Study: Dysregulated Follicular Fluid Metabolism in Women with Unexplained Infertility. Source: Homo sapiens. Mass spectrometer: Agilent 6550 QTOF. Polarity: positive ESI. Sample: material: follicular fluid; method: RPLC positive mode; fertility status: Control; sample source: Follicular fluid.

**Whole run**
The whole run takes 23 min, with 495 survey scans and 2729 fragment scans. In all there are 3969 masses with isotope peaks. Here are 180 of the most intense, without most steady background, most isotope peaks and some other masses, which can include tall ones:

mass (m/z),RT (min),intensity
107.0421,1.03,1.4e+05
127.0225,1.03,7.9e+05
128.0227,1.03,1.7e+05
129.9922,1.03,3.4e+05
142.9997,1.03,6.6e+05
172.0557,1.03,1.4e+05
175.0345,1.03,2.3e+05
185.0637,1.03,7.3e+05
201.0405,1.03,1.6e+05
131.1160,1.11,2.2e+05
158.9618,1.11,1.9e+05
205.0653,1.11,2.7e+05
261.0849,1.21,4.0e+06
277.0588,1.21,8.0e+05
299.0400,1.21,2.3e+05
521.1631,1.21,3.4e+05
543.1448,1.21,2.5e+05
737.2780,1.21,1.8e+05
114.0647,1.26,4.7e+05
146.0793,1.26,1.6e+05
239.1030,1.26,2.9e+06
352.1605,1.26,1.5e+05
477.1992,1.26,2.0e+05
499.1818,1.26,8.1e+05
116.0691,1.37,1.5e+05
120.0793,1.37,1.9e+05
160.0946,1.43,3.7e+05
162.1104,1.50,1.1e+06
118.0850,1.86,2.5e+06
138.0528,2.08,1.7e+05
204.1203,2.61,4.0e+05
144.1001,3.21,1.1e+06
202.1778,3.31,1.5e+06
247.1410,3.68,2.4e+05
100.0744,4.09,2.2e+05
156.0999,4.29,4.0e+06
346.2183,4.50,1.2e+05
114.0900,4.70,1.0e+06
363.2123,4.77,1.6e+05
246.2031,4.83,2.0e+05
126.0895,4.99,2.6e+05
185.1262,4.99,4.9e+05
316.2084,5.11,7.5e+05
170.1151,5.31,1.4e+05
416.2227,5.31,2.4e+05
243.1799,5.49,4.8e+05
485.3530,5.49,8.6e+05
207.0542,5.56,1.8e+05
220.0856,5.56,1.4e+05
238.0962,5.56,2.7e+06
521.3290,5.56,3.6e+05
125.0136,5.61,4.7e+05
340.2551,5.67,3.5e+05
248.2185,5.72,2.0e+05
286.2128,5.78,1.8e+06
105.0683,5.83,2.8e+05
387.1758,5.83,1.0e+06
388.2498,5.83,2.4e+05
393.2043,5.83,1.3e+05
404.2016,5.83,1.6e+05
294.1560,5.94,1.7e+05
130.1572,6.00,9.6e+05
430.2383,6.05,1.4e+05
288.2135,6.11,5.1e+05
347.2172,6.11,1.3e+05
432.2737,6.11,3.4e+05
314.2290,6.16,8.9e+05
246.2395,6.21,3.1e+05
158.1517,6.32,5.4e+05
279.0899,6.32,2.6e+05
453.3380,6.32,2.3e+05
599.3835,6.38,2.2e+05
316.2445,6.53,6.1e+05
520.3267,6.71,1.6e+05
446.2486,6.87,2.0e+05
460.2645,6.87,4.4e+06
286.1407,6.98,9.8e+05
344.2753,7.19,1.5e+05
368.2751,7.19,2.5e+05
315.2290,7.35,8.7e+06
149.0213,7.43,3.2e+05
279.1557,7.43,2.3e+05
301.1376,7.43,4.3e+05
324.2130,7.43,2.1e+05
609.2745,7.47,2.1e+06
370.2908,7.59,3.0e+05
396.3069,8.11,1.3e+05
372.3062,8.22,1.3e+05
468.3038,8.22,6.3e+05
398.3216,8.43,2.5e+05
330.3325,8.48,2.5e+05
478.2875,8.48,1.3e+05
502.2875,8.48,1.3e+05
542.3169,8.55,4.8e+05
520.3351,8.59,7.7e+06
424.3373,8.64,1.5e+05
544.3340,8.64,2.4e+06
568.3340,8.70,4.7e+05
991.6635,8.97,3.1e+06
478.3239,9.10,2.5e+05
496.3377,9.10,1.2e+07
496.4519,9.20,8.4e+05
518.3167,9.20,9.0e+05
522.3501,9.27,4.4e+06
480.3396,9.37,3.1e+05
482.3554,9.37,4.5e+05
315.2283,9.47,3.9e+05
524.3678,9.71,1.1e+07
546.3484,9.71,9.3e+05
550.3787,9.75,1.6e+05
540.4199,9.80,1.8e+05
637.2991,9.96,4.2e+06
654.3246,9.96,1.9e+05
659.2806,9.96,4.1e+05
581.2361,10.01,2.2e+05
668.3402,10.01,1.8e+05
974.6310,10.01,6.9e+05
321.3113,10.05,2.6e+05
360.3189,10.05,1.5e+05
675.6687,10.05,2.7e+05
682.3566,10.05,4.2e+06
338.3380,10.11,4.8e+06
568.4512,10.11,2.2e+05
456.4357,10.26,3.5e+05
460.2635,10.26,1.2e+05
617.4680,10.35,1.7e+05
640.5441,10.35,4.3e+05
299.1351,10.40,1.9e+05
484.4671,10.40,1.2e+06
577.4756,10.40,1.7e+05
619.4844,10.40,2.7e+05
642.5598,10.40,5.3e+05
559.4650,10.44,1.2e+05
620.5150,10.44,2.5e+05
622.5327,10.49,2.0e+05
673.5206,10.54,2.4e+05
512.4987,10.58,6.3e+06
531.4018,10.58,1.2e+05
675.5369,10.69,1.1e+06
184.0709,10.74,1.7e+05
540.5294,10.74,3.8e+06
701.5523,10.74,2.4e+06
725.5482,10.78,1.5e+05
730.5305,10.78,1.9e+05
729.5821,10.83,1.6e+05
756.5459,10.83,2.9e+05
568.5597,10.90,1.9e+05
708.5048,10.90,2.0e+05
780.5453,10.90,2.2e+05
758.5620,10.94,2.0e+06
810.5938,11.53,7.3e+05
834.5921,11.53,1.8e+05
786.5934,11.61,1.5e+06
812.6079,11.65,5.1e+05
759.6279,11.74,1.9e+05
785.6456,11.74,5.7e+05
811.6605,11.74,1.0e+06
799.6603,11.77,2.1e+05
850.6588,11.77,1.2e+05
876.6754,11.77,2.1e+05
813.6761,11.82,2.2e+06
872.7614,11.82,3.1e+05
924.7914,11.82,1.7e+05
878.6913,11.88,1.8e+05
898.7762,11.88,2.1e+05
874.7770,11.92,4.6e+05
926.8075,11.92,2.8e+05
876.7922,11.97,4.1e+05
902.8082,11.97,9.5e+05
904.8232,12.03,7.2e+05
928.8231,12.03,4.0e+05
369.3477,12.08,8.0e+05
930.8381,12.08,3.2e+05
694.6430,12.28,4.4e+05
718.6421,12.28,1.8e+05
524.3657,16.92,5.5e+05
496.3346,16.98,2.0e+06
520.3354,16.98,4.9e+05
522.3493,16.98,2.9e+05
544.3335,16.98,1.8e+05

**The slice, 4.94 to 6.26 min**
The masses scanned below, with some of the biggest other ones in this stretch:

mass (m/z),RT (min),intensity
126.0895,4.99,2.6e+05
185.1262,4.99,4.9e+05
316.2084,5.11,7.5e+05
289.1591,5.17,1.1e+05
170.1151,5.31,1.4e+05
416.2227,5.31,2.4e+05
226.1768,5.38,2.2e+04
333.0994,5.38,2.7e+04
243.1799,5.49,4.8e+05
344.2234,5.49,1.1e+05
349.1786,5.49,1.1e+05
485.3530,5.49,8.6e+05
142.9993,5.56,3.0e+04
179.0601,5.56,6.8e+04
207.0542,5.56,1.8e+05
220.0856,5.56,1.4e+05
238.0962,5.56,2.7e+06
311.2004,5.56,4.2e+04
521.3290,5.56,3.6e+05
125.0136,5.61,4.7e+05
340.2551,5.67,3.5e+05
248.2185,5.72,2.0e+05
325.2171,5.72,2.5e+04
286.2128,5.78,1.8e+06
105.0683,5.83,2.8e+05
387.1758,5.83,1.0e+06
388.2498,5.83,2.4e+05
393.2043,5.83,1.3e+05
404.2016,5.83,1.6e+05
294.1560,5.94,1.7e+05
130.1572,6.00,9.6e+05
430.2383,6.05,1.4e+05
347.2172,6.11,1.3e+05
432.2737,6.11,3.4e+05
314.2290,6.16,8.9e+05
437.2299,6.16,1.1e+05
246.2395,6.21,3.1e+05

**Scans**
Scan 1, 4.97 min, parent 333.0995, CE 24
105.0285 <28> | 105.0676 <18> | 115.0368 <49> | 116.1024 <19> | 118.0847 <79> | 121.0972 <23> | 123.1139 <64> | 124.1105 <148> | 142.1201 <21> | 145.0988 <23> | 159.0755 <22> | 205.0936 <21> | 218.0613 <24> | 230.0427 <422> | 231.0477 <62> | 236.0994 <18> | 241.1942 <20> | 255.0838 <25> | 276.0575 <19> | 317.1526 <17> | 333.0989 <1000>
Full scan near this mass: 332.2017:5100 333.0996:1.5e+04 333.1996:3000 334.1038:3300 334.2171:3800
Low-mass fragments fit 124.1105 C8H14N+, 118.0847 C5H12NO2+.

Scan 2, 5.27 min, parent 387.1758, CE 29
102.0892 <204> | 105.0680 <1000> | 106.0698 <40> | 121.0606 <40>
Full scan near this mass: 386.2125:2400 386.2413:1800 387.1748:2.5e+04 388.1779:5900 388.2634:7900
Tentatively Cc1ccc(C2OC3COC(c4ccc(C)cc4)OC3C(C(O)CO)O2)cc1 (C22H26O6, [M+H]+). A better scan would help confirm this.
Annotated peaks:
105.0680 = C8H9+
Chance of each structure for C22H26O6 [M+H]+:
Cc1ccc(C2OC3COC(c4ccc(C)cc4)OC3C(C(O)CO)O2)cc1 (51%)
Cc1ccc(C2OCC(C(O)C(O)C3COC(c4ccc(C)cc4)O3)O2)cc1 (3%)
not listed (46%)

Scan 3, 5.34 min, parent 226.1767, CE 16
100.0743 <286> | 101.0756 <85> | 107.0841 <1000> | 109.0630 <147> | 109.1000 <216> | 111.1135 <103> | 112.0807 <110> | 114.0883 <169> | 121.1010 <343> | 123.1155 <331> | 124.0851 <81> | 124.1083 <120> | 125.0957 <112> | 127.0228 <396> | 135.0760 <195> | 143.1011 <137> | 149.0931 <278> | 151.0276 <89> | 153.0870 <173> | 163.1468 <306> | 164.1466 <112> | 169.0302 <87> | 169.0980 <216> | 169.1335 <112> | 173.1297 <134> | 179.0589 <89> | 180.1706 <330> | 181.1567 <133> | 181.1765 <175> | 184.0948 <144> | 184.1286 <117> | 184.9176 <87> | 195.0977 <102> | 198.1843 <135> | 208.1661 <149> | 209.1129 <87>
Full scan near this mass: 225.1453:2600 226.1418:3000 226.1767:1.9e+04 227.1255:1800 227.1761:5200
Neutral losses: H2O to 208.1661, CH2O2 to 180.1706.

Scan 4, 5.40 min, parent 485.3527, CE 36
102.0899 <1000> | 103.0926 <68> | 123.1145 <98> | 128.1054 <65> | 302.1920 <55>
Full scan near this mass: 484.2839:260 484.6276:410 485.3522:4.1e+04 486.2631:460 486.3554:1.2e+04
C26H49N2O6+; most likely C26H48N2O6 as [M+H]+. No structure assigned. Class: Piperidines.
Annotated peaks:
102.0899 = C5H12NO+
128.1054 = C7H14NO+
302.1920 = C15H28NO5+
Chance of each structure for C26H48N2O6 [M+H]+:
CC1(C)CC(OC(=O)CCC(=O)OC2CC(C)(C)N(CCO)C(C)(C)C2)CC(C)(C)N1CCO (60%)
CCON1C(C)(C)CC(OC(=O)CCC(=O)OC2CC(C)(C)N(OCC)C(C)(C)C2)CC1(C)C (4%)
not listed (36%)

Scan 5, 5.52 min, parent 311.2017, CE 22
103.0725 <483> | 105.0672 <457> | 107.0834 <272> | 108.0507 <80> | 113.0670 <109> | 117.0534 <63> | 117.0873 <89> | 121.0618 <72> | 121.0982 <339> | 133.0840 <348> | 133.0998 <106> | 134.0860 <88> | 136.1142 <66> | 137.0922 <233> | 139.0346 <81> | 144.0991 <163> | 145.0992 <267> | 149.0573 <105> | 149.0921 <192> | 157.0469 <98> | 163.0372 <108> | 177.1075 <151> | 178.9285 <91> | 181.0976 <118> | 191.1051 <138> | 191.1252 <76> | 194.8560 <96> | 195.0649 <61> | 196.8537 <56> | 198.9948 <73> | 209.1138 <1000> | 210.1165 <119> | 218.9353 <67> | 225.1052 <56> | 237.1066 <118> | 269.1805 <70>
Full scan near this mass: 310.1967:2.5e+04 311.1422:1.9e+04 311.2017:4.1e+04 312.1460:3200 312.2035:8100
Ion formula probably C17H28NO4+. The selected precursor is its M+1 isotope peak.

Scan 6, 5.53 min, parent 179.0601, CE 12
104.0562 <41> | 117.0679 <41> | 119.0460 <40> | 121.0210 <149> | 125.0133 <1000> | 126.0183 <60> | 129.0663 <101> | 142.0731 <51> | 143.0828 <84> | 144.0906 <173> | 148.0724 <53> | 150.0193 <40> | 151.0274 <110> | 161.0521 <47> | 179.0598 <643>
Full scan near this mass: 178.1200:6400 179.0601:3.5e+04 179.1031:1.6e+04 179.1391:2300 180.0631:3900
The ion is C11H12Cl+. Possibly formed in the source.
Annotated peaks:
125.0133 = C7H6Cl+
179.0598 = C11H12Cl+ (precursor)

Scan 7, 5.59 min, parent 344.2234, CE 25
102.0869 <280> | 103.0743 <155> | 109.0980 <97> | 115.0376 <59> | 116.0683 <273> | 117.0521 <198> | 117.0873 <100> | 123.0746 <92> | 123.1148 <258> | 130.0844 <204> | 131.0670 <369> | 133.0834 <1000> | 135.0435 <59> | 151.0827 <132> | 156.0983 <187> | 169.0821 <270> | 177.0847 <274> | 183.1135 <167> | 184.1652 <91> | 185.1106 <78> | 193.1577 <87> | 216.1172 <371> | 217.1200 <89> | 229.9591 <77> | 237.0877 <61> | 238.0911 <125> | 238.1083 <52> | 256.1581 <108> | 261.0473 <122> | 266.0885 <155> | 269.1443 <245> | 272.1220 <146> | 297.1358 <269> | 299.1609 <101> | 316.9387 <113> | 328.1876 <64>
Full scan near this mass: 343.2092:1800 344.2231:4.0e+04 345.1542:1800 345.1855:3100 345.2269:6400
The ion is C14H34NO8+. A better scan would help confirm this. Some main peaks are unassigned, so the spectrum may be mixed.

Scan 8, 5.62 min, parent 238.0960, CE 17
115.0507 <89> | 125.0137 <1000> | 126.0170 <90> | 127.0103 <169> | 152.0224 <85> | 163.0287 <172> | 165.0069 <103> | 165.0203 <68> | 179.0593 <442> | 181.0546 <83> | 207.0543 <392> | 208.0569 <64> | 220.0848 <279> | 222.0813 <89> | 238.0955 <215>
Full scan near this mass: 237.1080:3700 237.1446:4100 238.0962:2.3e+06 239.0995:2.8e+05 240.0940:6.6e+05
The ion is C13H17ClNO+. Class: Benzene and substituted derivatives. A better scan would help confirm this.
Annotated peaks:
125.0137 = C7H6Cl+
163.0287 = C10H8Cl+
207.0543 = C12H12ClO+
238.0955 = C13H17ClNO+ (precursor)

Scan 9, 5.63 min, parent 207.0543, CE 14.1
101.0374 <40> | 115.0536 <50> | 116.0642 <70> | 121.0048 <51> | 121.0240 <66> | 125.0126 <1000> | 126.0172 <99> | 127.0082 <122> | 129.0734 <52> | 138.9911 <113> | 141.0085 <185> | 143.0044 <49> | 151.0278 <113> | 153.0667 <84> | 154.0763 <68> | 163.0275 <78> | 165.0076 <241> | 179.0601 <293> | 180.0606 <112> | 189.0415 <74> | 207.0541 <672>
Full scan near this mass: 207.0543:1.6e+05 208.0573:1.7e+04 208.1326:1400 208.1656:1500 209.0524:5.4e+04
Appears at about the same time as scan 8, whose fragments include this mass, so it may be a piece formed before the scan. Going by this scan only: The ion is C12H12ClO+. Possibly formed in the source. Some main peaks are unassigned, so the spectrum may be mixed.

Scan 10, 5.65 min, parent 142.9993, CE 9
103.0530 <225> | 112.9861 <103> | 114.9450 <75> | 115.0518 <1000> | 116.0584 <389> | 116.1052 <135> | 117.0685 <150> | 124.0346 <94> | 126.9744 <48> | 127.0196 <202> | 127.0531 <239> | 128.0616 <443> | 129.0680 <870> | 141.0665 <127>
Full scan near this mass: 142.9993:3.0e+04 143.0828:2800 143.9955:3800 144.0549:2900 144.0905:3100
No annotation.

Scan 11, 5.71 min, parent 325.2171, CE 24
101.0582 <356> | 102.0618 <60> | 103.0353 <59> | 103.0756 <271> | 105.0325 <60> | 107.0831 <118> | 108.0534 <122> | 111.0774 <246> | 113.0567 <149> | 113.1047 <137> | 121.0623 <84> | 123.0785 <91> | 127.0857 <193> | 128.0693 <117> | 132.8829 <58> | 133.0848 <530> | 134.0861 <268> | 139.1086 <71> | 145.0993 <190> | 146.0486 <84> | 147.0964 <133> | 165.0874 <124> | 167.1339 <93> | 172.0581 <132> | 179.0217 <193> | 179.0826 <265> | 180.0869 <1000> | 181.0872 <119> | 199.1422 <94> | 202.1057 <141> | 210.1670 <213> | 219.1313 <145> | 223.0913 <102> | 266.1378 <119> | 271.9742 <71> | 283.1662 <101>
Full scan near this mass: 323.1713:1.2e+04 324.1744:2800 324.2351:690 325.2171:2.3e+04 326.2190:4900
Unassigned.

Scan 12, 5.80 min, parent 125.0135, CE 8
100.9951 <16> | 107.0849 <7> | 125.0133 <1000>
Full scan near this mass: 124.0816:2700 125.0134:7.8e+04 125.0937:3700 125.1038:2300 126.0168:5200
Comes out with scan 8, whose fragments include this mass, so it may be a piece broken off in the ion source. Without that clue: The ion is C7H6Cl+. Possibly formed in the source.

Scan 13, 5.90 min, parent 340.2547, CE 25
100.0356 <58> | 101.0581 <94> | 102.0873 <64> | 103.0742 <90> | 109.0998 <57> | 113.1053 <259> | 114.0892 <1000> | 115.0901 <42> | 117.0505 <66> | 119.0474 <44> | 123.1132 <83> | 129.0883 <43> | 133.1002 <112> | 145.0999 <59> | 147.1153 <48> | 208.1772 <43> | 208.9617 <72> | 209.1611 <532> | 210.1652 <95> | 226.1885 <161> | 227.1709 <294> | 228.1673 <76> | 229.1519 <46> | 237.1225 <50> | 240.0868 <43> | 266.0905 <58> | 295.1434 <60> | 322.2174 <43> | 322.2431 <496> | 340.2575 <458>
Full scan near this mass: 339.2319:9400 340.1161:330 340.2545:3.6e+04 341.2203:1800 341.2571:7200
Ion formula probably C18H34N3O3+. A better scan would help confirm this. Some main peaks are unassigned, so the spectrum may be mixed.

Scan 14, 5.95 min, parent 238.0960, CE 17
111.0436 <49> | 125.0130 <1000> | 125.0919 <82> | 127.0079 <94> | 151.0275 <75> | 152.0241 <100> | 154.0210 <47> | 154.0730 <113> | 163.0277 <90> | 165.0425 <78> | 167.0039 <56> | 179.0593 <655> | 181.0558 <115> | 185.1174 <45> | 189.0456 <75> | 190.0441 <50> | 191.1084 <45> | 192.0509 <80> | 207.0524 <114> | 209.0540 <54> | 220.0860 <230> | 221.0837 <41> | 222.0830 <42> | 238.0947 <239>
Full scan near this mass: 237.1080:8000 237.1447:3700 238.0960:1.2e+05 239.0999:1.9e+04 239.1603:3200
The ion is C13H17ClNO+. A better scan would help confirm this. Some main peaks are unassigned, so the spectrum may be mixed.

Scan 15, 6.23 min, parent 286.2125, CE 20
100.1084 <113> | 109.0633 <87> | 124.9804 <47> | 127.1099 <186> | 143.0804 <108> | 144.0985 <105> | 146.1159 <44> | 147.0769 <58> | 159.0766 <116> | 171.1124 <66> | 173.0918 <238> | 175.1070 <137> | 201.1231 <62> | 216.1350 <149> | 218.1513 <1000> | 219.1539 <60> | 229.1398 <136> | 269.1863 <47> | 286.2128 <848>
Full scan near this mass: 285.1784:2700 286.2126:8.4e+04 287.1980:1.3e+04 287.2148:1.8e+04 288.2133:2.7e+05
Ion formula probably C19H28NO+. A better scan would help confirm this.
Annotated peaks:
109.0633 = C7H9O+
127.1099 = C8H15O+
218.1513 = C14H20NO+
269.1863 = C19H25O+
286.2128 = C19H28NO+ (precursor)
Chance of each structure for C19H27NO [M+H]+:
Pentazocine, CC(C)=CCN1CCC2(C)c3cc(O)ccc3CC1C2C (24%)
CC(C)=CCN1C2CCCC(c3cccc(O)c3)(C2)C1C (7%)
CC=C(C)CN1CCC2(C)c3cc(O)ccc3CC1C2C (5%)
not listed (64%)

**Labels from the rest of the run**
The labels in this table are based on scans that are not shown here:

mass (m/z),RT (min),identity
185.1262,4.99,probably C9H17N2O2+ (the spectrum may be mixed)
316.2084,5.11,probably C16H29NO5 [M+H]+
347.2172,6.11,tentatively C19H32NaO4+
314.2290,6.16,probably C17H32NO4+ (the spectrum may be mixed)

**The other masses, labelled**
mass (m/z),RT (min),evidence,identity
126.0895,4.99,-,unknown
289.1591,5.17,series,"likely a PEG-type polymer or detergent, one of a series 44.026 Da apart in neutral mass"
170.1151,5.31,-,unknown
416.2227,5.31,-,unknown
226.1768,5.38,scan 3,unknown
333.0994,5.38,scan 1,unknown
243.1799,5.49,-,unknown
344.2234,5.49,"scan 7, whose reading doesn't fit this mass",unknown
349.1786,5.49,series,"likely a PEG-type polymer or detergent, one of a series 44.026 Da apart in neutral mass"
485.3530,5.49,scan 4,probably C26H48N2O6 [M+H]+
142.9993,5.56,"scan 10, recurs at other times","unknown (perhaps background, or a peak's tail)"
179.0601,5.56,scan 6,probably C11H12Cl+
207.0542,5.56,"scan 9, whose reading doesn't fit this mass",unknown
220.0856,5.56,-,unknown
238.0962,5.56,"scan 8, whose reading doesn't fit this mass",unknown
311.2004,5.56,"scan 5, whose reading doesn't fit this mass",unknown
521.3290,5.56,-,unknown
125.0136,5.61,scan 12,probably C7H6Cl+
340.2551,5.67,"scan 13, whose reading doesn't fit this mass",unknown
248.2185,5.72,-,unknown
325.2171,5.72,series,"likely a PEG-type polymer or detergent, one of a series 44.026 Da apart in neutral mass"
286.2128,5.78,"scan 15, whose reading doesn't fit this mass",unknown
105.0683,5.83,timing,probably an in-source fragment of the molecule that gives 387.1758 (C22H26O6)
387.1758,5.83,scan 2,"tentatively Cc1ccc(C2OC3COC(c4ccc(C)cc4)OC3C(C(O)CO)O2)cc1, C22H26O6 [M+H]+"
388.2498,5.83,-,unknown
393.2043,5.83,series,"likely a PEG-type polymer or detergent, one of a series 44.026 Da apart in neutral mass"
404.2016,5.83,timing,probably [M+NH4]+ of the molecule that gives 387.1758 (C22H26O6)
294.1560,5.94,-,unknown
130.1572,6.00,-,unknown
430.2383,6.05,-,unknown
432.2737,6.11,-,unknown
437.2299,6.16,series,"likely a PEG-type polymer or detergent, one of a series 44.026 Da apart in neutral mass"
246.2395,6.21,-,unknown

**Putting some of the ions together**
- At 5.83 min, 3 masses probably come from one molecule, tentatively Cc1ccc(C2OC3COC(c4ccc(C)cc4)OC3C(C(O)CO)O2)cc1 (C22H26O6): 387.1758 [M+H]+, 404.2016 [M+NH4]+ and 105.0683 fragment.